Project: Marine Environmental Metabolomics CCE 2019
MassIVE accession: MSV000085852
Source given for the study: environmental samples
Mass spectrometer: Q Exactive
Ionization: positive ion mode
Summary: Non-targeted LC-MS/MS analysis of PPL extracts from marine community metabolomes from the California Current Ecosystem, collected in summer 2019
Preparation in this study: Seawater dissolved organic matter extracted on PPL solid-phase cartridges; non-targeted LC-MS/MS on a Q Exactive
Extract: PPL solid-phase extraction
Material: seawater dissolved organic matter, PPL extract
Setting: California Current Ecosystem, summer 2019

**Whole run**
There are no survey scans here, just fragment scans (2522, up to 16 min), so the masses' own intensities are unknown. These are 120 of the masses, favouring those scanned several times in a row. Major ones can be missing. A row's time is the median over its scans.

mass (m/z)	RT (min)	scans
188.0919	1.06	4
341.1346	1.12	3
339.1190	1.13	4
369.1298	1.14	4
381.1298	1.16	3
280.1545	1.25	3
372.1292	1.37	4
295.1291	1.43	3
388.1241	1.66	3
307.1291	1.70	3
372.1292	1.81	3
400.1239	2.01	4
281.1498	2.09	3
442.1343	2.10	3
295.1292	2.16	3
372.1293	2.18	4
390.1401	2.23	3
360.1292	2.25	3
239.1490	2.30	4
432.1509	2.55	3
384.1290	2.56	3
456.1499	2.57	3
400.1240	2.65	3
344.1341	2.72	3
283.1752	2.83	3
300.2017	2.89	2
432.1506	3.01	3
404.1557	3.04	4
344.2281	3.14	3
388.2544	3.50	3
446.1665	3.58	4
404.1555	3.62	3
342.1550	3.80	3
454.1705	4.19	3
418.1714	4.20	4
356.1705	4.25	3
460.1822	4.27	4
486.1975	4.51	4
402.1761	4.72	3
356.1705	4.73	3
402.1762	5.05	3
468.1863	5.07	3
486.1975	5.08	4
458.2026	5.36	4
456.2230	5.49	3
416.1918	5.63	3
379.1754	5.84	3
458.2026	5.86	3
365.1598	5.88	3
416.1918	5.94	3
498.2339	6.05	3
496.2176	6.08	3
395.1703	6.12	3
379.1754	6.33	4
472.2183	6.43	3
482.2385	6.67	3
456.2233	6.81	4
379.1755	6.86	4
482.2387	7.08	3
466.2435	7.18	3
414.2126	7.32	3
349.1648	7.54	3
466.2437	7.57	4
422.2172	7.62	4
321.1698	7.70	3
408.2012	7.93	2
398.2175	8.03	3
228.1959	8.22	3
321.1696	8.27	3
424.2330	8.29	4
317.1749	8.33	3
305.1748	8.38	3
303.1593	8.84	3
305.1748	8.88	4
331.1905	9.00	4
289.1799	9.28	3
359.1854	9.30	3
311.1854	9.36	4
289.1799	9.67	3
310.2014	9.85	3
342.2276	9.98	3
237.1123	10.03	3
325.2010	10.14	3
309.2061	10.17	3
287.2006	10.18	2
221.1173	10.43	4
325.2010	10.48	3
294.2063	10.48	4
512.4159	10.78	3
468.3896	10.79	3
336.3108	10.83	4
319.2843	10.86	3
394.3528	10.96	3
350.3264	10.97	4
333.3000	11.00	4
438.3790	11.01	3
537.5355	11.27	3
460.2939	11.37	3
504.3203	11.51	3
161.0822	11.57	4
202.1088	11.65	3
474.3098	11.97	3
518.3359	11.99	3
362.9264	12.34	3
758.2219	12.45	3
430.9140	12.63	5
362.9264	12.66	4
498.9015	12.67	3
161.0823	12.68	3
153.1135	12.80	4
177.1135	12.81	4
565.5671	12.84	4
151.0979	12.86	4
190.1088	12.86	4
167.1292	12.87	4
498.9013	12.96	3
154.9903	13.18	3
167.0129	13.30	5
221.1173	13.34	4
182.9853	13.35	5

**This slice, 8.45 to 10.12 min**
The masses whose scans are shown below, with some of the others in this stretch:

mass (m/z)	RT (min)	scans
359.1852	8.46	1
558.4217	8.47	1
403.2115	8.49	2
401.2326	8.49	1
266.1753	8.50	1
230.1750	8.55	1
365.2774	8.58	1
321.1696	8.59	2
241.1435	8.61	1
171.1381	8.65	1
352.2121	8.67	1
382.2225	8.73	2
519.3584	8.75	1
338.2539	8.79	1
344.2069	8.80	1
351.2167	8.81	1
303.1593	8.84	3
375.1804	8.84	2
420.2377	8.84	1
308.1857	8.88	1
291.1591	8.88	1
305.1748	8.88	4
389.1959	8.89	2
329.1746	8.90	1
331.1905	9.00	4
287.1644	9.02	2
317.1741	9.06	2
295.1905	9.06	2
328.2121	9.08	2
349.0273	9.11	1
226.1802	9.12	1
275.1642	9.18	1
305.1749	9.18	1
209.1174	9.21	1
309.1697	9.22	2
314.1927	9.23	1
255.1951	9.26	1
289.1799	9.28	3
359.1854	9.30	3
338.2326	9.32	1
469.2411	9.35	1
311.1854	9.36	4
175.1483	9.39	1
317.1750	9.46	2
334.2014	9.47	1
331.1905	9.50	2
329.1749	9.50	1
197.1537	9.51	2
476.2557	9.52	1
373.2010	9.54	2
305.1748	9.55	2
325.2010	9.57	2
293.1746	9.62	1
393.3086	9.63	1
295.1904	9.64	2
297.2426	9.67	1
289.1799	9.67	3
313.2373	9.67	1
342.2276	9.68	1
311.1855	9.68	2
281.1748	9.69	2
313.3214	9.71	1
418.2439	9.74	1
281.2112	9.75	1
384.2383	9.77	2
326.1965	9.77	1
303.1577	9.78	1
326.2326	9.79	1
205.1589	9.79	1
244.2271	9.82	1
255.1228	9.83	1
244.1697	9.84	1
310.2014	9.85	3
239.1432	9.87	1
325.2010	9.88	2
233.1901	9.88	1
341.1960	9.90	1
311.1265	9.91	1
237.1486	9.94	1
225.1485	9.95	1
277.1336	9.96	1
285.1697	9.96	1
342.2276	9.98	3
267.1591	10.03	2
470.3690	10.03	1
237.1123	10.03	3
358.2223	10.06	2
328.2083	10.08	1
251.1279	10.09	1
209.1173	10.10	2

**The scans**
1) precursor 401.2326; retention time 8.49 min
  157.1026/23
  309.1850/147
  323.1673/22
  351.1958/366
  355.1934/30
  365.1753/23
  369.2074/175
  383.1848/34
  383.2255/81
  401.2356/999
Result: C24H33O5+; most likely C24H32O5 as [M+H]+. No structure assigned.

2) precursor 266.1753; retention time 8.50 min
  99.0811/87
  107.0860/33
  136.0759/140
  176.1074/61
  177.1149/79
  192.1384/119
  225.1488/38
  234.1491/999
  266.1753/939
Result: Composition C15H24NO3+; not identified further.
Peak assignments: m/z 266.1753 C15H24NO3+ (precursor) | m/z 234.1491 C14H20NO2+ (loss of CH4O) | m/z 192.1384 C12H18NO+ (loss of C3H6O2) | m/z 176.1074 C11H14NO+ (loss of C4H10O2) | m/z 136.0759 C8H10NO+ (loss of C7H14O2) | m/z 99.0811 C6H11O+ (loss of C9H13NO2)

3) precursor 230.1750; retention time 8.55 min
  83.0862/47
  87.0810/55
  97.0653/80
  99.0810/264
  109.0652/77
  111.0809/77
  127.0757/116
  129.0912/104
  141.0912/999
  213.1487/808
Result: C12H24NO3+; most likely C12H20O3 as [M+NH4]+. No structure assigned.
Peak assignments: m/z 213.1487 C12H21O3+ (loss of NH3) | m/z 141.0912 C8H13O2+ (loss of C4H11NO) | m/z 129.0912 C7H13O2+ (loss of C5H11NO) | m/z 127.0757 C7H11O2+ (loss of C5H13NO) | m/z 111.0809 C7H11O+ (loss of C5H13NO2) | m/z 109.0652 C7H9O+ | m/z 99.0810 C6H11O+ (loss of C6H13NO2) | m/z 97.0653 C6H9O+ (loss of C6H15NO2) | m/z 87.0810 C5H11O+ (loss of C7H13NO2) | m/z 83.0862 C6H11+ (loss of C6H13NO3)

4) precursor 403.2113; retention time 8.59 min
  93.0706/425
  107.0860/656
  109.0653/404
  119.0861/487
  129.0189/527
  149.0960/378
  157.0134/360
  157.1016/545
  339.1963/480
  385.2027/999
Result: Composition C23H31O6+; not identified further.
Peak assignments: m/z 385.2027 C23H29O5+ (loss of H2O) | m/z 339.1963 C22H27O3+ (loss of CH2O2 + H2O) | m/z 157.1016 C12H13+ | m/z 157.0134 C6H5O5+ | m/z 149.0960 C10H13O+ | m/z 129.0189 C5H5O4+ | m/z 119.0861 C9H11+ | m/z 109.0653 C7H9O+ | m/z 107.0860 C8H11+ | m/z 93.0706 C7H9+

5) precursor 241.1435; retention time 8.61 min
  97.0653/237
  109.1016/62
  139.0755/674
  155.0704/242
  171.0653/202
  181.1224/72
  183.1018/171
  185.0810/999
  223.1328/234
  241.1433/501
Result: C13H21O4+; most likely C13H20O4 as [M+H]+. No structure assigned.
Peak assignments: m/z 241.1433 C13H21O4+ (precursor) | m/z 223.1328 C13H19O3+ (loss of H2O) | m/z 185.0810 C9H13O4+ (loss of C4H8) | m/z 183.1018 C10H15O3+ (loss of C3H6O) | m/z 181.1224 C11H17O2+ (loss of C2H4O2) | m/z 171.0653 C8H11O4+ (loss of C5H10) | m/z 155.0704 C8H11O3+ (loss of C5H10O) | m/z 139.0755 C8H11O2+ (loss of C5H10O2) | m/z 109.1016 C8H13+ (loss of C5H8O4) | m/z 97.0653 C6H9O+ (loss of C7H12O3)

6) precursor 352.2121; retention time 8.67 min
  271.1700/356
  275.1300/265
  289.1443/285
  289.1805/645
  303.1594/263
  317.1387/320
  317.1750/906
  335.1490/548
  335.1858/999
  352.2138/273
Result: Composition C19H30NO5+; not identified further.
Peak assignments: m/z 352.2138 C19H30NO5+ (precursor) | m/z 335.1858 C19H27O5+ (loss of NH3) | m/z 317.1750 C19H25O4+ (loss of H2O + NH3) | m/z 303.1594 C18H23O4+ | m/z 289.1805 C18H25O3+ (loss of CH5NO2) | m/z 289.1443 C17H21O4+ | m/z 271.1700 C18H23O2+

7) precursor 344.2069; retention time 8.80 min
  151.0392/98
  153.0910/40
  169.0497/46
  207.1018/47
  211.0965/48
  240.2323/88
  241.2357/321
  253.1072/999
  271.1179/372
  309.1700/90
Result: Tentative composition C17H30NO6+. This ion alone may not settle the call. Much of the strong signal is not assigned to this ion.

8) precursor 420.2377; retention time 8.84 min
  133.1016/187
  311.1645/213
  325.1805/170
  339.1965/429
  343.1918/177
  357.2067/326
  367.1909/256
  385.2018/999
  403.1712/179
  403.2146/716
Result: C23H34NO6+; most likely C23H30O6 as [M+NH4]+. No structure assigned.
Peak assignments: m/z 385.2018 C23H29O5+ (loss of H2O + NH3) | m/z 367.1909 C23H27O4+ (loss of 2 H2O + NH3) | m/z 357.2067 C22H29O4+ (loss of CH5NO2) | m/z 343.1918 C21H27O4+ (loss of C2H7NO2) | m/z 339.1965 C22H27O3+ | m/z 325.1805 C21H25O3+ | m/z 311.1645 C20H23O3+ | m/z 133.1016 C10H13+

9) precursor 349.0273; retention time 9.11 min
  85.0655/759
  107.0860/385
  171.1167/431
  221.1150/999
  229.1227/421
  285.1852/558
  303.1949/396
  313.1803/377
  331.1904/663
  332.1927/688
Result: By mass alone: 107.0860 C8H11+, 85.0655 C5H9O+.

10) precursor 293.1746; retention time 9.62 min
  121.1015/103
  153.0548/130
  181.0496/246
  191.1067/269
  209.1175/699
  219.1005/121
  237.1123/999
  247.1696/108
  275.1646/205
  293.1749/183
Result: C17H25O4+; most likely C17H24O4 as [M+H]+. No structure assigned.
Peak assignments: m/z 293.1749 C17H25O4+ (precursor) | m/z 275.1646 C17H23O3+ (loss of H2O) | m/z 247.1696 C16H23O2+ (loss of CH2O2) | m/z 237.1123 C13H17O4+ (loss of C4H8) | m/z 209.1175 C12H17O3+ (loss of C5H8O) | m/z 191.1067 C12H15O2+ (loss of C5H10O2) | m/z 181.0496 C9H9O4+ (loss of C8H16) | m/z 153.0548 C8H9O3+ (loss of C9H16O) | m/z 121.1015 C9H13+ (loss of C8H12O4)

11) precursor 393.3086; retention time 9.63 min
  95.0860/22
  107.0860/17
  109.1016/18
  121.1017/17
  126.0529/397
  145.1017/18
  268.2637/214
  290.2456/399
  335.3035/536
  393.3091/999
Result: Tentative composition C21H42N2NaO3+. Likely class: Carboxylic acids and derivatives.
Peak assignments: m/z 393.3091 C21H42N2NaO3+ (precursor) | m/z 290.2456 C17H33NNaO+ (loss of C4H9NO2) | m/z 268.2637 C17H34NO+ (loss of C4H8NNaO2) | m/z 126.0529 C4H9NNaO2+ | m/z 95.0860 C7H11+

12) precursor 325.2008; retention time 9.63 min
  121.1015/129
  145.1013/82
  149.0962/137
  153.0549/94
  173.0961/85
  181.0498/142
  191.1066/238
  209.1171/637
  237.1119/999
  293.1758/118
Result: C18H29O5+; most likely C18H28O5 as [M+H]+. No structure assigned.

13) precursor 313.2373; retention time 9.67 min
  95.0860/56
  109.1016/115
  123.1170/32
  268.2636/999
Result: C18H33O4+; most likely C18H32O4 as [M+H]+. No structure assigned. Much of the strong signal is not assigned to this ion.

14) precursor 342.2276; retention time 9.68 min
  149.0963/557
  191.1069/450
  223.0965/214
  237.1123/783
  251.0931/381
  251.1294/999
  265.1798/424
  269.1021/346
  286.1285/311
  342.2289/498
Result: Tentative composition C18H32NO5+. This ion alone may not settle the call. Much of the strong signal is not assigned to this ion.

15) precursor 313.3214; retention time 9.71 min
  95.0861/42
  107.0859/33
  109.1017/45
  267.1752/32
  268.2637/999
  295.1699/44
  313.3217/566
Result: [M+H]+ of C19H40N2O; a weak lead is N-[3-(dimethylamino)propyl]tetradecanamide, CCCCCCCCCCCCCC(=O)NCCCN(C)C or something close to it. Likely class: Fatty Acyls.
Peak assignments: m/z 313.3217 C19H41N2O+ (precursor) | m/z 268.2637 C17H34NO+ (loss of C2H7N) | m/z 109.1017 C8H13+ | m/z 95.0861 C7H11+

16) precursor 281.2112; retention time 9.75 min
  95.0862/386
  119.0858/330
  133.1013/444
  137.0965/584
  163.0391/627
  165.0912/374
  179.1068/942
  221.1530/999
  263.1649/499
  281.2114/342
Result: Tentative composition C17H29O3+.
Peak assignments: m/z 281.2114 C17H29O3+ (precursor) | m/z 179.1068 C11H15O2+ (loss of C6H14O) | m/z 165.0912 C10H13O2+ (loss of C7H16O) | m/z 137.0965 C9H13O+ (loss of C8H16O2) | m/z 133.1013 C10H13+ (loss of C7H16O3) | m/z 119.0858 C9H11+ (loss of C8H18O3) | m/z 95.0862 C7H11+ (loss of C10H18O3)

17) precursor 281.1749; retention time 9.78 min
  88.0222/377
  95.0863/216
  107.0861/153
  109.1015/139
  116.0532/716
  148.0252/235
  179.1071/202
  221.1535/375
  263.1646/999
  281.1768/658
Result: Composition C16H25O4+; not identified further.
Peak assignments: m/z 281.1768 C16H25O4+ (precursor) | m/z 263.1646 C16H23O3+ (loss of H2O) | m/z 221.1535 C14H21O2+ (loss of C2H4O2) | m/z 179.1071 C11H15O2+ (loss of C5H10O2) | m/z 109.1015 C8H13+ (loss of C8H12O4) | m/z 107.0861 C8H11+ (loss of C8H14O4) | m/z 95.0863 C7H11+ (loss of C9H14O4)

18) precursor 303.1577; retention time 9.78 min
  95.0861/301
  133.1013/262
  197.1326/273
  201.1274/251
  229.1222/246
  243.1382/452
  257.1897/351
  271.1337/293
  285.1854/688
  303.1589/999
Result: Composition C18H23O4+; not identified further.
Peak assignments: m/z 303.1589 C18H23O4+ (precursor) | m/z 271.1337 C17H19O3+ (loss of CH4O) | m/z 243.1382 C16H19O2+ (loss of C2H4O2) | m/z 229.1222 C15H17O2+ (loss of C3H6O2) | m/z 201.1274 C14H17O+ (loss of C4H6O3) | m/z 197.1326 C15H17+ (loss of C3H6O4) | m/z 133.1013 C10H13+ (loss of C8H10O4) | m/z 95.0861 C7H11+

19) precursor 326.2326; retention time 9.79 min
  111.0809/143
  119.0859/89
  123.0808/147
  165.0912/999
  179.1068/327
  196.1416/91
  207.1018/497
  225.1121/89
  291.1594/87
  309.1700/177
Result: C18H32NO4+; most likely C18H28O4 as [M+NH4]+. No structure assigned.
Peak assignments: m/z 225.1121 C12H17O4+ (loss of C6H15N) | m/z 179.1068 C11H15O2+ (loss of C7H17NO2) | m/z 165.0912 C10H13O2+ (loss of C8H19NO2) | m/z 123.0808 C8H11O+ | m/z 119.0859 C9H11+ | m/z 111.0809 C7H11O+

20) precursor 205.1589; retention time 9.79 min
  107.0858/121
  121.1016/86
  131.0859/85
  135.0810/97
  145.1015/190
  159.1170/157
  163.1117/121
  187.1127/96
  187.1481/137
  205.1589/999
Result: Composition C14H21O+; not identified further.
Peak assignments: m/z 205.1589 C14H21O+ (precursor) | m/z 187.1481 C14H19+ (loss of H2O) | m/z 163.1117 C11H15O+ (loss of C3H6) | m/z 159.1170 C12H15+ (loss of C2H6O) | m/z 145.1015 C11H13+ (loss of C3H8O) | m/z 135.0810 C9H11O+ (loss of C5H10) | m/z 131.0859 C10H11+ (loss of C4H10O) | m/z 121.1016 C9H13+ (loss of C5H8O) | m/z 107.0858 C8H11+ (loss of C6H10O)

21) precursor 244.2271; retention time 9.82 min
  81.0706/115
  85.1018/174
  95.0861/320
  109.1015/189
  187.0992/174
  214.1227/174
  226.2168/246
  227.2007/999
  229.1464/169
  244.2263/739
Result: [M+H]+ of C14H29NO2; a weak lead is N-lauroylethanolamine, CCCCCCCCCCCC(=O)NCCO or something close to it. Likely class: Organonitrogen compounds.
Peak assignments: m/z 244.2263 C14H30NO2+ (precursor) | m/z 227.2007 C14H27O2+ (loss of NH3) | m/z 226.2168 C14H28NO+ (loss of H2O) | m/z 109.1015 C8H13+ | m/z 95.0861 C7H11+ | m/z 85.1018 C6H13+ (loss of C8H17NO2) | m/z 81.0706 C6H9+

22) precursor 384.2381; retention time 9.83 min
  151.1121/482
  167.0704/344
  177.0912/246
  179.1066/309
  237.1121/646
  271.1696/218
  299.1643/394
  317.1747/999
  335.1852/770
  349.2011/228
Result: C20H34NO6+; most likely C20H30O6 as [M+NH4]+. No structure assigned.
Peak assignments: m/z 271.1696 C18H23O2+ | m/z 237.1121 C13H17O4+ (loss of C7H17NO2) | m/z 179.1066 C11H15O2+ | m/z 177.0912 C11H13O2+ | m/z 167.0704 C9H11O3+ | m/z 151.1121 C10H15O+

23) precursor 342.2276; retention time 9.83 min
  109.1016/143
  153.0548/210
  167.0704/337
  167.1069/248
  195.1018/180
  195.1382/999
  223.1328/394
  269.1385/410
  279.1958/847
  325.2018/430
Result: C18H32NO5+; most likely C18H28O5 as [M+NH4]+. No structure assigned.
Peak assignments: m/z 325.2018 C18H29O5+ (loss of NH3) | m/z 279.1958 C17H27O3+ (loss of CH5NO2) | m/z 269.1385 C14H21O5+ (loss of C4H11N) | m/z 223.1328 C13H19O3+ (loss of C5H13NO2) | m/z 195.1382 C12H19O2+ (loss of C6H13NO3) | m/z 195.1018 C11H15O3+ (loss of C7H17NO2) | m/z 167.1069 C10H15O2+ (loss of C8H17NO3) | m/z 167.0704 C9H11O3+ (loss of C9H21NO2) | m/z 153.0548 C8H9O3+ (loss of C10H23NO2) | m/z 109.1016 C8H13+

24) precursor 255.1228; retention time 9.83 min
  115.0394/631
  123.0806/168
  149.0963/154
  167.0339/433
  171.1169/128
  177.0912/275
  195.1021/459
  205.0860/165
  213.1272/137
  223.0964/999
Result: C13H19O5+; most likely C13H18O5 as [M+H]+. No structure assigned.
Peak assignments: m/z 223.0964 C12H15O4+ (loss of CH4O) | m/z 205.0860 C12H13O3+ | m/z 195.1021 C11H15O3+ (loss of C2H4O2) | m/z 177.0912 C11H13O2+ (loss of C2H6O3) | m/z 167.0339 C8H7O4+ (loss of C5H12O) | m/z 149.0963 C10H13O+ (loss of C3H6O4) | m/z 123.0806 C8H11O+ (loss of C5H8O4) | m/z 115.0394 C5H7O3+ (loss of C8H12O2)

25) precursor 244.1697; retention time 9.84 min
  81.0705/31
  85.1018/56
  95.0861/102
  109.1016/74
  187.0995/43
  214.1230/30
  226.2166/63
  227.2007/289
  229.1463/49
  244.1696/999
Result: Composition C16H22NO+; not identified further.
Peak assignments: m/z 244.1696 C16H22NO+ (precursor) | m/z 229.1463 C15H19NO+• | m/z 214.1230 C14H16NO+ (loss of C2H6) | m/z 187.0995 C12H13NO+• | m/z 109.1016 C8H13+ (loss of C8H9NO) | m/z 95.0861 C7H11+ (loss of C9H11NO) | m/z 85.1018 C6H13+ (loss of C10H9NO) | m/z 81.0705 C6H9+ (loss of C10H13NO)

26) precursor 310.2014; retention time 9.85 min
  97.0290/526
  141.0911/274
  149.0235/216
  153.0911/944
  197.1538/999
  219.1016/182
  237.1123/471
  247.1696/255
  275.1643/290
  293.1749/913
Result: C17H28NO4+; most likely C17H24O4 as [M+NH4]+. No structure assigned.
Peak assignments: m/z 293.1749 C17H25O4+ (loss of NH3) | m/z 275.1643 C17H23O3+ (loss of H2O + NH3) | m/z 247.1696 C16H23O2+ (loss of CH5NO2) | m/z 237.1123 C13H17O4+ (loss of C4H11N) | m/z 197.1538 C12H21O2+ (loss of C5H7NO2) | m/z 153.0911 C9H13O2+ (loss of C8H15NO2) | m/z 149.0235 C8H5O3+ | m/z 141.0911 C8H13O2+ (loss of C9H15NO2) | m/z 97.0290 C5H5O2+
Ranked candidates for C17H24O4 [M+NH4]+: CC1(C)CC(=O)C(CC2C(=O)CC(C)(C)CC2=O)C(=O)C1 (0.16) | none of these (0.84)

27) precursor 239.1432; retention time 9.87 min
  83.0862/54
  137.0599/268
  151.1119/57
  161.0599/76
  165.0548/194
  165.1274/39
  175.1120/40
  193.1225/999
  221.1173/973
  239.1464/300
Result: Tentative composition C17H19O+. A better scan would help confirm this. Much of the strong signal is not assigned to this ion.

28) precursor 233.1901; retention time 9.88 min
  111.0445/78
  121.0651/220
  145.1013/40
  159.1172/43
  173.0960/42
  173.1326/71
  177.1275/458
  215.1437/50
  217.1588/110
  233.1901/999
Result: C16H25O+; most likely C16H24O as [M+H]+. No structure assigned.
Peak assignments: m/z 233.1901 C16H25O+ (precursor) | m/z 217.1588 C15H21O+ (loss of CH4) | m/z 177.1275 C12H17O+ (loss of C4H8) | m/z 173.1326 C13H17+ (loss of C3H8O) | m/z 159.1172 C12H15+ (loss of C4H10O) | m/z 145.1013 C11H13+ (loss of C5H12O) | m/z 121.0651 C8H9O+ (loss of C8H16)

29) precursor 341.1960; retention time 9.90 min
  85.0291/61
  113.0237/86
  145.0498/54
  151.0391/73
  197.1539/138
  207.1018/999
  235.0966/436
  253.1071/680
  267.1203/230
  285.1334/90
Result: C18H29O6+; most likely C18H28O6 as [M+H]+. No structure assigned.
Peak assignments: m/z 253.1071 C13H17O5+ (loss of C5H12O) | m/z 207.1018 C12H15O3+ (loss of C6H14O3) | m/z 197.1539 C12H21O2+ (loss of C6H8O4) | m/z 151.0391 C8H7O3+ (loss of C10H22O3) | m/z 145.0498 C6H9O4+ (loss of C12H20O2) | m/z 113.0237 C5H5O3+ | m/z 85.0291 C4H5O2+

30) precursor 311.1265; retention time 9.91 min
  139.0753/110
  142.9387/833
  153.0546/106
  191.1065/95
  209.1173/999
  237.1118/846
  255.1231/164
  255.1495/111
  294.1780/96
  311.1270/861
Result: No annotation.

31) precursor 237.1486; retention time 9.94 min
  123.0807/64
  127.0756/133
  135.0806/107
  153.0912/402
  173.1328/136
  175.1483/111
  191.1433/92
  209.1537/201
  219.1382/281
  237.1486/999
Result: C14H21O3+; most likely C14H20O3 as [M+H]+. No structure assigned.
Peak assignments: m/z 237.1486 C14H21O3+ (precursor) | m/z 219.1382 C14H19O2+ (loss of H2O) | m/z 209.1537 C13H21O2+ (loss of CO) | m/z 191.1433 C13H19O+ (loss of CH2O2) | m/z 175.1483 C13H19+ (loss of CH2O3) | m/z 173.1328 C13H17+ (loss of CH2O2 + H2O) | m/z 153.0912 C9H13O2+ (loss of C5H8O) | m/z 135.0806 C9H11O+ (loss of C5H10O2) | m/z 127.0756 C7H11O2+ (loss of C7H10O) | m/z 123.0807 C8H11O+ (loss of C6H10O2)

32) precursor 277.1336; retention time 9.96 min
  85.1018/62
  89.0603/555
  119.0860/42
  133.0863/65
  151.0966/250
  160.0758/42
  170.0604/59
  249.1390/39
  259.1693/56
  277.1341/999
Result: By mass alone: 133.0863 C6H13O3+, 89.0603 C4H9O2+, 85.1018 C6H13+. Often a marker: 89.0603 (polyethylene glycol unit); isomers are possible.

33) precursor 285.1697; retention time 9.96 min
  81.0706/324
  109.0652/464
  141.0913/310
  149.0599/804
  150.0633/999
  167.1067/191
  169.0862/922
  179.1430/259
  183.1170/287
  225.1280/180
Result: C15H25O5+; most likely C15H24O5 as [M+H]+. No structure assigned.
Peak assignments: m/z 183.1170 C14H15+ | m/z 179.1430 C12H19O+ (loss of C3H6O4) | m/z 169.0862 C9H13O3+ (loss of C6H12O2) | m/z 167.1067 C10H15O2+ (loss of C5H10O3) | m/z 149.0599 C9H9O2+ | m/z 141.0913 C8H13O2+ (loss of C7H12O3) | m/z 109.0652 C7H9O+ (loss of C8H16O4) | m/z 81.0706 C6H9+

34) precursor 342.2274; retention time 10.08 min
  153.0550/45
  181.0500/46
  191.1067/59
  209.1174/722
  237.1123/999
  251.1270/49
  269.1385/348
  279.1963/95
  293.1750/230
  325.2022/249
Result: C18H32NO5+; most likely C18H28O5 as [M+NH4]+. No structure assigned.
Peak assignments: m/z 325.2022 C18H29O5+ (loss of NH3) | m/z 293.1750 C17H25O4+ | m/z 279.1963 C17H27O3+ (loss of CH5NO2) | m/z 269.1385 C14H21O5+ (loss of C4H11N) | m/z 209.1174 C12H17O3+ (loss of C6H15NO2) | m/z 181.0500 C9H9O4+ | m/z 153.0550 C8H9O3+ (loss of C10H23NO2)

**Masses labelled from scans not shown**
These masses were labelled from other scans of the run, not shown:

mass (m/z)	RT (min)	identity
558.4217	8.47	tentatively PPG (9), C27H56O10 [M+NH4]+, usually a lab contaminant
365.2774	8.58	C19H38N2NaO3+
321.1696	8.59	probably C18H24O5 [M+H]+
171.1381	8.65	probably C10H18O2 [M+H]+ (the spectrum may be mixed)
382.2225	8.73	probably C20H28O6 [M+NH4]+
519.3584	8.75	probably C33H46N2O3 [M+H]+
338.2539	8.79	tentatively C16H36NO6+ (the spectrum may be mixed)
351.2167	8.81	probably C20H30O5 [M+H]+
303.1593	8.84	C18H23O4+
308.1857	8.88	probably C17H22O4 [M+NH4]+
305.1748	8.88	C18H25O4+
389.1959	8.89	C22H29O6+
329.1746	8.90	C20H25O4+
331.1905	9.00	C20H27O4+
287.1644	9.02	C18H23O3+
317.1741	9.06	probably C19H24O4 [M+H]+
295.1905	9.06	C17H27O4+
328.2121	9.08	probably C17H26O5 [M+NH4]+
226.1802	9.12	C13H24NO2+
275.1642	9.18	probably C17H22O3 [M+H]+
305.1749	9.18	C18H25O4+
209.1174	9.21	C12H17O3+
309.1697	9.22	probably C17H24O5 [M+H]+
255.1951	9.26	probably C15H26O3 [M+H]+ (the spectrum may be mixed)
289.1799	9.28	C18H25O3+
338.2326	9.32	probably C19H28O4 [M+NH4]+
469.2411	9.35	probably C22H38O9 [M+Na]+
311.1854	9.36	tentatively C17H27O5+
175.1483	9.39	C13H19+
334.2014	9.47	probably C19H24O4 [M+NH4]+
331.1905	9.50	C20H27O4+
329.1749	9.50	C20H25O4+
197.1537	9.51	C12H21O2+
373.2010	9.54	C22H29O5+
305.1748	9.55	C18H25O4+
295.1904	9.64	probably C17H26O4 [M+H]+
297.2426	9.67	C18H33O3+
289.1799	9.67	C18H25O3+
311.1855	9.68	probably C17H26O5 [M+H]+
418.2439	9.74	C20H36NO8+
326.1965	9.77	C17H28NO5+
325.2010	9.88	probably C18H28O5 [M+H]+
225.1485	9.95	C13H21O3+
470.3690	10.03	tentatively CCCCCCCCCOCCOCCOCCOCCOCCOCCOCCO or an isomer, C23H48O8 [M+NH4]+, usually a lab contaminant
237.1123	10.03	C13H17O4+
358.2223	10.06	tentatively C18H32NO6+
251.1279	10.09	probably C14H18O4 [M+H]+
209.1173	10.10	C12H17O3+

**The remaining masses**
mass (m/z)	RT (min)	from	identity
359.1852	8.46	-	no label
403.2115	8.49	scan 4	C23H31O6+
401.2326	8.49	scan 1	probably C24H32O5 [M+H]+
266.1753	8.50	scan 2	C15H24NO3+
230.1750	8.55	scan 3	probably C12H20O3 [M+NH4]+
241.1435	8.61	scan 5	probably C13H20O4 [M+H]+
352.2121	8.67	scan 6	C19H30NO5+
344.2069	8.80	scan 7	tentatively C17H30NO6+ (the spectrum may be mixed)
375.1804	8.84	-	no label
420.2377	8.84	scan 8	probably C23H30O6 [M+NH4]+
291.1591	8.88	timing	probably [M+H]+ of the molecule that gives 308.1857 (C17H22O4)
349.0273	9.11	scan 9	no label
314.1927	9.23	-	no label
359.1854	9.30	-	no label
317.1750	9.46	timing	probably [M+H]+ of the molecule that gives 334.2014 (C19H24O4)
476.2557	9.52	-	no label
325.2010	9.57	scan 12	probably C18H28O5 [M+H]+
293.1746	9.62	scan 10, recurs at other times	probably C17H24O4 [M+H]+ (perhaps background, or a peak's tail)
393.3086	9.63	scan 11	tentatively C21H42N2NaO3+
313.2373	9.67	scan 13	probably C18H32O4 [M+H]+ (the spectrum may be mixed)
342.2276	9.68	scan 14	tentatively C18H32NO5+ (the spectrum may be mixed)
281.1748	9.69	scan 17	C16H25O4+
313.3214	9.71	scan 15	tentatively N-[3-(dimethylamino)propyl]tetradecanamide or an isomer, C19H40N2O [M+H]+, usually a lab contaminant
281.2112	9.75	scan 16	tentatively C17H29O3+
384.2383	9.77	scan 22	probably C20H30O6 [M+NH4]+
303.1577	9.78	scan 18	C18H23O4+
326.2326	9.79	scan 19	probably C18H28O4 [M+NH4]+
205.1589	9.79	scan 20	C14H21O+
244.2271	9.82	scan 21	tentatively N-lauroylethanolamine or an isomer, C14H29NO2 [M+H]+
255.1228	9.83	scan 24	probably C13H18O5 [M+H]+
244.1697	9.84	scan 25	C16H22NO+
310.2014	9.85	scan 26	probably C17H24O4 [M+NH4]+
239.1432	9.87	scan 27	tentatively C17H19O+ (the spectrum may be mixed)
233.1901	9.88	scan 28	probably C16H24O [M+H]+
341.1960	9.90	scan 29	probably C18H28O6 [M+H]+
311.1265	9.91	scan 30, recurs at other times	no label (perhaps background, or a peak's tail)
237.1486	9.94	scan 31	probably C14H20O3 [M+H]+
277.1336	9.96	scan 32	no label
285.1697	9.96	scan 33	probably C15H24O5 [M+H]+
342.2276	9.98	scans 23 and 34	probably C18H28O5 [M+NH4]+
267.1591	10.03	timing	probably [M+H-H2O]+ of the molecule that gives 285.1697 (C15H24O5)
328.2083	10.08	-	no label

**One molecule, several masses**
- At 8.88 min, 2 masses probably come from one molecule, C17H22O4: 308.1857 [M+NH4]+ and 291.1591 [M+H]+.
- At 9.47 min, 2 masses probably come from one molecule, C19H24O4: 334.2014 [M+NH4]+ and 317.1750 [M+H]+.
- At 9.96 min, 2 masses probably come from one molecule, C15H24O5: 285.1697 [M+H]+ and 267.1591 [M+H-H2O]+.